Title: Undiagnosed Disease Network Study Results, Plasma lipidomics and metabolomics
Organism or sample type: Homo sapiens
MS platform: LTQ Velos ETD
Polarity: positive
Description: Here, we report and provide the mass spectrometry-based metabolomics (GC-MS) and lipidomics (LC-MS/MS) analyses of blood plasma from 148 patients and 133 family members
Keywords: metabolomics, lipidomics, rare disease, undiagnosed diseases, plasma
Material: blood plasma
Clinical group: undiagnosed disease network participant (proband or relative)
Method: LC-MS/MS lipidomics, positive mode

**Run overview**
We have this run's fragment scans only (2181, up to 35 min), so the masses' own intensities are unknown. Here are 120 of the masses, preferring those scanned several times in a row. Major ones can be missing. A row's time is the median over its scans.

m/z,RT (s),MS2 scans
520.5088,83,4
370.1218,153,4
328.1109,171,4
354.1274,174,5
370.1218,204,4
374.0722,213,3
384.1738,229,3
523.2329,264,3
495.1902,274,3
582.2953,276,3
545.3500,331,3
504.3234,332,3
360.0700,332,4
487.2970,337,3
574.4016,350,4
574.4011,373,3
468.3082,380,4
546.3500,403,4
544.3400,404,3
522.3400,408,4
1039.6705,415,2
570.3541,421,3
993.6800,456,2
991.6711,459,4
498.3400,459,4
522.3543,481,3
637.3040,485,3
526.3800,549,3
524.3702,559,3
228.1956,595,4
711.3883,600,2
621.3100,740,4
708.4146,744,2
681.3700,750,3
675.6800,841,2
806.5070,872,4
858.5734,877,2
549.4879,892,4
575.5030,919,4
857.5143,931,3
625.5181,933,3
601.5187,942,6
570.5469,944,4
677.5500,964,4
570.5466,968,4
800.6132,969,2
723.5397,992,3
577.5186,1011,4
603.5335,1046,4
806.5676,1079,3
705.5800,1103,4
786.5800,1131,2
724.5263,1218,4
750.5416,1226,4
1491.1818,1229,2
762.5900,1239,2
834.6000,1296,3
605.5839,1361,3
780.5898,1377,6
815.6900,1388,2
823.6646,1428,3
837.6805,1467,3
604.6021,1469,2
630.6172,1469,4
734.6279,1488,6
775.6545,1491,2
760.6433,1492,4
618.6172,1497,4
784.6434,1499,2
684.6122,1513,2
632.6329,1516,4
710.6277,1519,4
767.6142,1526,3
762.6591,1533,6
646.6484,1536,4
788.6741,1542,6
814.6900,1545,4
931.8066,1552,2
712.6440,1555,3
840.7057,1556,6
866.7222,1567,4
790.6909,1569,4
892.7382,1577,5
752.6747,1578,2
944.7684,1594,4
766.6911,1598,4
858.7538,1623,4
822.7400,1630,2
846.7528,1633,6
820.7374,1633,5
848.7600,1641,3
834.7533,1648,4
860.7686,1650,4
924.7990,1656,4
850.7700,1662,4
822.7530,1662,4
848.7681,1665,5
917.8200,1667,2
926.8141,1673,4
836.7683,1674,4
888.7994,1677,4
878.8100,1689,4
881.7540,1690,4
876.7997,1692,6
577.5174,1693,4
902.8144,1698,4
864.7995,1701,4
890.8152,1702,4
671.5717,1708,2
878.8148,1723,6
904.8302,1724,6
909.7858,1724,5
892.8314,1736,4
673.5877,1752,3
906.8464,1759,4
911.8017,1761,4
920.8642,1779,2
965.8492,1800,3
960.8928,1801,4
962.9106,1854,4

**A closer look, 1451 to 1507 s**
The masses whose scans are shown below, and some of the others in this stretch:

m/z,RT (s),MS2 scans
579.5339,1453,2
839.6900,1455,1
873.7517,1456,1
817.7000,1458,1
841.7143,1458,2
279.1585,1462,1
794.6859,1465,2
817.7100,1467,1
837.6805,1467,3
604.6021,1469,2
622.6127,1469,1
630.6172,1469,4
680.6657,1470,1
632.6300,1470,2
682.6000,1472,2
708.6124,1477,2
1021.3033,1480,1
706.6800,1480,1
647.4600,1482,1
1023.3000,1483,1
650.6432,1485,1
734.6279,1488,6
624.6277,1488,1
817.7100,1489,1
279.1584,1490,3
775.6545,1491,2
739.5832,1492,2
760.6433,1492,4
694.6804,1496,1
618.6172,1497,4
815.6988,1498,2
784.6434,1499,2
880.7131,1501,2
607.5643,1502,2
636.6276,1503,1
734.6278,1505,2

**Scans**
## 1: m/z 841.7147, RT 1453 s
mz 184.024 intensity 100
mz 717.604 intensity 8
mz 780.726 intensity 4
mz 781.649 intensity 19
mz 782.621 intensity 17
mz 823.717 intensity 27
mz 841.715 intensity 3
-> Best ion formula, uncertain: C49H98N2O6P+. This scan alone may not settle the call.

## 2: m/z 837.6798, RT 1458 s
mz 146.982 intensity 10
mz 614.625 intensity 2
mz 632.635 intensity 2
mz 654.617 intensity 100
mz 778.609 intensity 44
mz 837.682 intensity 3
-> Likely the lipid SM 42:1;O2 (C47H95N2O6P, [M+Na]+).
Annotated peaks:
  837.682: C47H95N2NaO6P+ precursor
  778.609: C44H86NNaO6P+
  146.982: C2H5NaO4P+

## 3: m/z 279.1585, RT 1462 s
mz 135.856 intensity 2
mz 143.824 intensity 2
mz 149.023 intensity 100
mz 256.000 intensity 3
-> Likely formula C16H22O4 ([M+H]+, ion C16H23O4+).
Structure candidates for C16H22O4 [M+H]+, most likely first:
  Dibutyl phthalate, CCCCOC(=O)c1ccccc1C(=O)OCCCC, p=0.29
  Diisobutyl phthalate, CC(C)COC(=O)c1ccccc1C(=O)OCC(C)C, p=0.09
  Octyl hydrogen phthalate, CCCCCCCCOC(=O)c1ccccc1C(=O)O, p=0.07
  other, p=0.55
Annotated peaks:
  149.023: C8H5O3+

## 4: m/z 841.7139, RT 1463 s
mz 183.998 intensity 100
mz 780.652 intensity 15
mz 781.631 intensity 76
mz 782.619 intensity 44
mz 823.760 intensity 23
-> Best ion formula, uncertain: C49H98N2O6P+. This scan alone may not settle the call. Much of the strong signal is not assigned to this ion.

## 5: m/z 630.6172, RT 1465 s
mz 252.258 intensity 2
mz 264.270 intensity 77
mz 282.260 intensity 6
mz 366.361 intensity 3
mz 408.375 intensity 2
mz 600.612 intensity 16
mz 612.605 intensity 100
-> Fragments are those of a ceramide. Mass fits Cer 18:1;O2/24:1, C42H81NO3, as [M+H-H2O]+. Double-bond positions are not determined.
Annotated peaks:
  612.605: C42H78NO+
  264.270: C18H34N+

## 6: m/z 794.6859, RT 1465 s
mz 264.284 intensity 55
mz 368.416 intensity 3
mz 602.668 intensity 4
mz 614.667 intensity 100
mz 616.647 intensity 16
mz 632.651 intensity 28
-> Best ion formula, uncertain: C48H92NO7+. This scan alone may not settle the call.

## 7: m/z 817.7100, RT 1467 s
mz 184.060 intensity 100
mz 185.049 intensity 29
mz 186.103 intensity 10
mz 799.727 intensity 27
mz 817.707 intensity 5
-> Best ion formula, uncertain: C47H98N2O6P+. This scan alone may not settle the call.

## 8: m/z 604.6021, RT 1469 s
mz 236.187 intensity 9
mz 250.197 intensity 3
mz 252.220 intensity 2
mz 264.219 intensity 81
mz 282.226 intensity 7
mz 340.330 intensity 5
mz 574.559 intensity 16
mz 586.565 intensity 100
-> Ion formula C40H78NO2+; adduct and structure open. This scan alone may not settle the call.

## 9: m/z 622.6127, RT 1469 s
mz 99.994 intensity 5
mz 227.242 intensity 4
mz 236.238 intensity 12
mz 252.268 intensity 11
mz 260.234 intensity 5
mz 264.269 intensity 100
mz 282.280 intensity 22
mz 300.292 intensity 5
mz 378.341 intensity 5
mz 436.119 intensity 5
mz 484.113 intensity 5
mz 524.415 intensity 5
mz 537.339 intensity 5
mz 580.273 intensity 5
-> The fragments point to ceramide: Cer 18:1;O2/22:0, C40H79NO3, [M+H]+. Double-bond positions are not determined.
Annotated peaks:
  282.280: C18H36NO+
  264.269: C18H34N+
  252.268: C17H34N+
  236.238: C16H30N+

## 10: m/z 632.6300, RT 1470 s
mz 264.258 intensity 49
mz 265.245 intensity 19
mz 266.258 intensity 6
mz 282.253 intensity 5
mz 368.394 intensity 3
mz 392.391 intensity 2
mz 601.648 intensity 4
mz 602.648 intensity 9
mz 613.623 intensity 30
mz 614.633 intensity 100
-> Ion formula C42H82NO2+; adduct and structure open. This scan alone may not settle the call. Much of the strong signal is not assigned to this ion.

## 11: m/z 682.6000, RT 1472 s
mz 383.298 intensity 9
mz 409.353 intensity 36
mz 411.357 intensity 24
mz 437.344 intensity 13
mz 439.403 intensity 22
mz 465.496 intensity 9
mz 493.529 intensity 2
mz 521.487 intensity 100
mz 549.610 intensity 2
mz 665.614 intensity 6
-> Best ion formula, uncertain: C41H80NO6+. This scan alone may not settle the call. Much of the strong signal is not assigned to this ion.

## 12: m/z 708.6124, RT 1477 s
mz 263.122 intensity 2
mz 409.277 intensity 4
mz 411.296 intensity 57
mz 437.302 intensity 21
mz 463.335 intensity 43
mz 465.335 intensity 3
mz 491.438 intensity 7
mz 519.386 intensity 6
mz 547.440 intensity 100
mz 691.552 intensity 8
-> Ion formula C43H82NO6+; adduct and structure open. This scan alone may not settle the call. Much of the strong signal is not assigned to this ion.

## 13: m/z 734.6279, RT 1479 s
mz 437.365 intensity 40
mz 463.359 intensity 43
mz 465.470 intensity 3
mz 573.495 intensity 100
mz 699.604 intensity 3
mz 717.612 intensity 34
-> Best ion formula, uncertain: C45H84NO6+.

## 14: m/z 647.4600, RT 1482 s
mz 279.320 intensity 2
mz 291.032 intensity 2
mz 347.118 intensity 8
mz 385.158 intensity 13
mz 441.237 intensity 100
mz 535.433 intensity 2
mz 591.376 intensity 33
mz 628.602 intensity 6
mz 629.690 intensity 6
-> Best ion formula, uncertain: C42H64O3P+. This scan alone may not settle the call.

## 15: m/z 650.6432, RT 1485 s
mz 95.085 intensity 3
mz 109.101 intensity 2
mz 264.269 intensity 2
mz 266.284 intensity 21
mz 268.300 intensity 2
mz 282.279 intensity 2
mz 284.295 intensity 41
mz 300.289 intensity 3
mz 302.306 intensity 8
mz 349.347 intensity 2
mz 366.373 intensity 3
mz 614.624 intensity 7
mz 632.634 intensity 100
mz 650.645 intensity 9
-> Tentatively the lipid Cer 42:1;O2 (C42H83NO3, [M+H]+).
Annotated peaks:
  650.645: C42H84NO3+ precursor
  632.634: C42H82NO2+
  614.624: C42H80NO+
  302.306: C18H40NO2+
  284.295: C18H38NO+
  266.284: C18H36N+

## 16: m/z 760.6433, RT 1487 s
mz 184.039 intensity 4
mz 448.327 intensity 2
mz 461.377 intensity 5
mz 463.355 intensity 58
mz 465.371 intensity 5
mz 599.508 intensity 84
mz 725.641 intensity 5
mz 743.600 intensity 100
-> Ion formula C47H86NO6+; adduct and structure open. This scan alone may not settle the call.

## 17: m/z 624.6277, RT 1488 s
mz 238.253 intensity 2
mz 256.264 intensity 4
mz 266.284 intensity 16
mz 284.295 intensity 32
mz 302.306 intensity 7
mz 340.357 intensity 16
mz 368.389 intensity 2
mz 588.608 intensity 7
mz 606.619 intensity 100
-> Cer 40:0;O2, C40H81NO3, [M+H]+ (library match). Sum composition; the individual chains are not resolved.
Annotated peaks:
  606.619: C40H80NO2+
  588.608: C40H78NO+
  368.389: C24H50NO+
  340.357: C22H46NO+
  302.306: C18H40NO2+
  284.295: C18H38NO+
  266.284: C18H36N+
  256.264: C16H34NO+
  238.253: C16H32N+

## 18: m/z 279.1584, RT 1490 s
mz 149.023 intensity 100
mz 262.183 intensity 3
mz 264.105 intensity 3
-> Likely formula C16H22O4 ([M+H]+, ion C16H23O4+).
Structure candidates for C16H22O4 [M+H]+, most likely first:
  Dibutyl phthalate, CCCCOC(=O)c1ccccc1C(=O)OCCCC, p=0.29
  Diisobutyl phthalate, CC(C)COC(=O)c1ccccc1C(=O)OCC(C)C, p=0.08
  Octyl hydrogen phthalate, CCCCCCCCOC(=O)c1ccccc1C(=O)O, p=0.06
  other, p=0.57
Annotated peaks:
  149.023: C8H5O3+

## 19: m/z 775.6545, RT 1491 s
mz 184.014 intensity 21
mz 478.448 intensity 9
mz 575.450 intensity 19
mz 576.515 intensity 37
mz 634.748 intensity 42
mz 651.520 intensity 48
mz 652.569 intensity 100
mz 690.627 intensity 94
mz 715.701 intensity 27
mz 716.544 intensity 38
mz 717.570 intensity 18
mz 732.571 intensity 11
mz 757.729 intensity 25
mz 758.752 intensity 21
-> Best ion formula, uncertain: C47H87N2O6+. Another ion of the same compound would help confirm this.

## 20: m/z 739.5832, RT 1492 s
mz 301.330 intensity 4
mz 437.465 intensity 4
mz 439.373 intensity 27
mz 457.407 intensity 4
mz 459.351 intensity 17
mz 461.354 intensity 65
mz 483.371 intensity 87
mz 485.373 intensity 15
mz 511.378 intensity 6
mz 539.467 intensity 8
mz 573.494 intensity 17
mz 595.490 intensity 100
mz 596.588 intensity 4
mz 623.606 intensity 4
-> Ion formula C45H80NaO6+; adduct and structure open. This scan alone may not settle the call.

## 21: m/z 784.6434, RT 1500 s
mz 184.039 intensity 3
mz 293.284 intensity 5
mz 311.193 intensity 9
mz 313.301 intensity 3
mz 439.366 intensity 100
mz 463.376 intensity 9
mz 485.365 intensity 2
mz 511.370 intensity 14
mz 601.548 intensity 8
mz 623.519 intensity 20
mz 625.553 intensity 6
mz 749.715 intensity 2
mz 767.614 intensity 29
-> Ion formula C49H86NO6+; adduct and structure open. Likely class: Glycerolipids. This scan alone may not settle the call.
Annotated peaks:
  625.553: C42H73O3+
  463.376: C29H51O4+
  293.284: C20H37O+

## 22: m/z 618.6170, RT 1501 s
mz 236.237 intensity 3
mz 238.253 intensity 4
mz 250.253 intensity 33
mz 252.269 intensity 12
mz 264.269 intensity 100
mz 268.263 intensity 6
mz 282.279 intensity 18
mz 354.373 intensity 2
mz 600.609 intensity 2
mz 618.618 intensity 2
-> Ion formula C41H80NO2+; adduct and structure open. Likely class: Sphingolipids.
Annotated peaks:
  618.618: C41H80NO2+ precursor
  282.279: C18H36NO+
  268.263: C17H34NO+
  264.269: C18H34N+
  252.269: C17H34N+
  250.253: C17H32N+
  238.253: C16H32N+

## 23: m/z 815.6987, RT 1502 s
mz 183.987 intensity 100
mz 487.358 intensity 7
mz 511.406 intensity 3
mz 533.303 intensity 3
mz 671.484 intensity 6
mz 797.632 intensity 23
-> Ion formula C47H96N2O6P+; adduct and structure open. This scan alone may not settle the call.

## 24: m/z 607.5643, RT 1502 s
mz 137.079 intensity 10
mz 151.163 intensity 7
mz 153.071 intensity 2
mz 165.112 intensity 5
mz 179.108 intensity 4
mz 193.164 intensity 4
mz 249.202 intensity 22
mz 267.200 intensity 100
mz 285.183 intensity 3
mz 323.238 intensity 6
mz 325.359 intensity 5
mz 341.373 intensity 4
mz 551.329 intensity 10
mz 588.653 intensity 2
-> Best ion formula, uncertain: C39H75O4+. This scan alone may not settle the call.

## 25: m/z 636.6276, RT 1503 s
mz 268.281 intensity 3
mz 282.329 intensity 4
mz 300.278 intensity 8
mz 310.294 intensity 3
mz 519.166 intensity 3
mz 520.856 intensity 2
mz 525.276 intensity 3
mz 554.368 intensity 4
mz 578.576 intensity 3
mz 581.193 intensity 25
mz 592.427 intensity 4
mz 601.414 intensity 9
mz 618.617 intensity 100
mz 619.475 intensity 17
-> Likely formula C41H81NO3 ([M+H]+, ion C41H82NO3+). Likely class: Sphingolipids.
Structure candidates for C41H81NO3 [M+H]+, most likely first:
  CCCCCCCCCCCCCCCCCCN(CCCCCCCCCCCCCCCCCC)C(=O)CCCC(=O)O, p=0.05
  other, p=0.95
Annotated peaks:
  618.617: C41H80NO2+

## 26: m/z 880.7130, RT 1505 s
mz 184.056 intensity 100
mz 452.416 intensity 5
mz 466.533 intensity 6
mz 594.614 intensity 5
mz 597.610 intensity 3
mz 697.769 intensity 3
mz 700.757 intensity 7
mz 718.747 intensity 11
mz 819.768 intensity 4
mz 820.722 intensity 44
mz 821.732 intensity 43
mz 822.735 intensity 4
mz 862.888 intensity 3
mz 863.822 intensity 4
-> Best ion formula, uncertain: C52H99NO7P+.

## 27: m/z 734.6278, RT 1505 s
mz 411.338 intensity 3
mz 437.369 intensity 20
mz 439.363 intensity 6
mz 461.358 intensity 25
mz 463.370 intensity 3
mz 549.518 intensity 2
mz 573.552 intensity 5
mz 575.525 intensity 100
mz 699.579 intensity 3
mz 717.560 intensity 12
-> Best ion formula, uncertain: C45H84NO6+.
Annotated peaks:
  575.525: C34H71O6+

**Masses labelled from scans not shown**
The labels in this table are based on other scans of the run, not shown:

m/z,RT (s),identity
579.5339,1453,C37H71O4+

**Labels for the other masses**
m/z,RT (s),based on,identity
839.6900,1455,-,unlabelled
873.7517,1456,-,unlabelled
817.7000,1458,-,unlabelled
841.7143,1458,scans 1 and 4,tentatively C49H98N2O6P+
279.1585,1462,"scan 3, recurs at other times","probably C16H22O4 [M+H]+ (perhaps background, or a peak's tail)"
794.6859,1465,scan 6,tentatively C48H92NO7+
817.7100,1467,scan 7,tentatively C47H98N2O6P+
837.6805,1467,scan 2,"likely SM 42:1;O2, C47H95N2O6P [M+Na]+"
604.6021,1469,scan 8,probably C40H78NO2+
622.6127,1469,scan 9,"Cer 18:1;O2/22:0, C40H79NO3 [M+H]+"
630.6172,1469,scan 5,"Cer 18:1;O2/24:1, C42H81NO3 [M+H-H2O]+"
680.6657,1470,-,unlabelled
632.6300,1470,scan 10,probably C42H82NO2+ (the spectrum may be mixed)
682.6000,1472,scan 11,tentatively C41H80NO6+ (the spectrum may be mixed)
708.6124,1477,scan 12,probably C43H82NO6+ (the spectrum may be mixed)
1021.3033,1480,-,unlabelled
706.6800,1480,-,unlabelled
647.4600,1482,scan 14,tentatively C42H64O3P+
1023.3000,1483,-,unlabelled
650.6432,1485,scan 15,"tentatively Cer 42:1;O2, C42H83NO3 [M+H]+"
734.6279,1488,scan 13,tentatively C45H84NO6+
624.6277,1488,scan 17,"putatively Cer 40:0;O2, C40H81NO3 [M+H]+"
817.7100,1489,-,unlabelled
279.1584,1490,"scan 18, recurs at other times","probably C16H22O4 [M+H]+ (perhaps background, or a peak's tail)"
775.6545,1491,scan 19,tentatively C47H87N2O6+
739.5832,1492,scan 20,probably C45H80NaO6+
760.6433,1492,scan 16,probably C47H86NO6+
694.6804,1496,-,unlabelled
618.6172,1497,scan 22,C41H80NO2+
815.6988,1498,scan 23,probably C47H96N2O6P+
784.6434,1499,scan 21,probably C49H86NO6+
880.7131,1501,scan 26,tentatively C52H99NO7P+
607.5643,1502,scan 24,tentatively C39H75O4+
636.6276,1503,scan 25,probably C41H81NO3 [M+H]+
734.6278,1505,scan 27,tentatively C45H84NO6+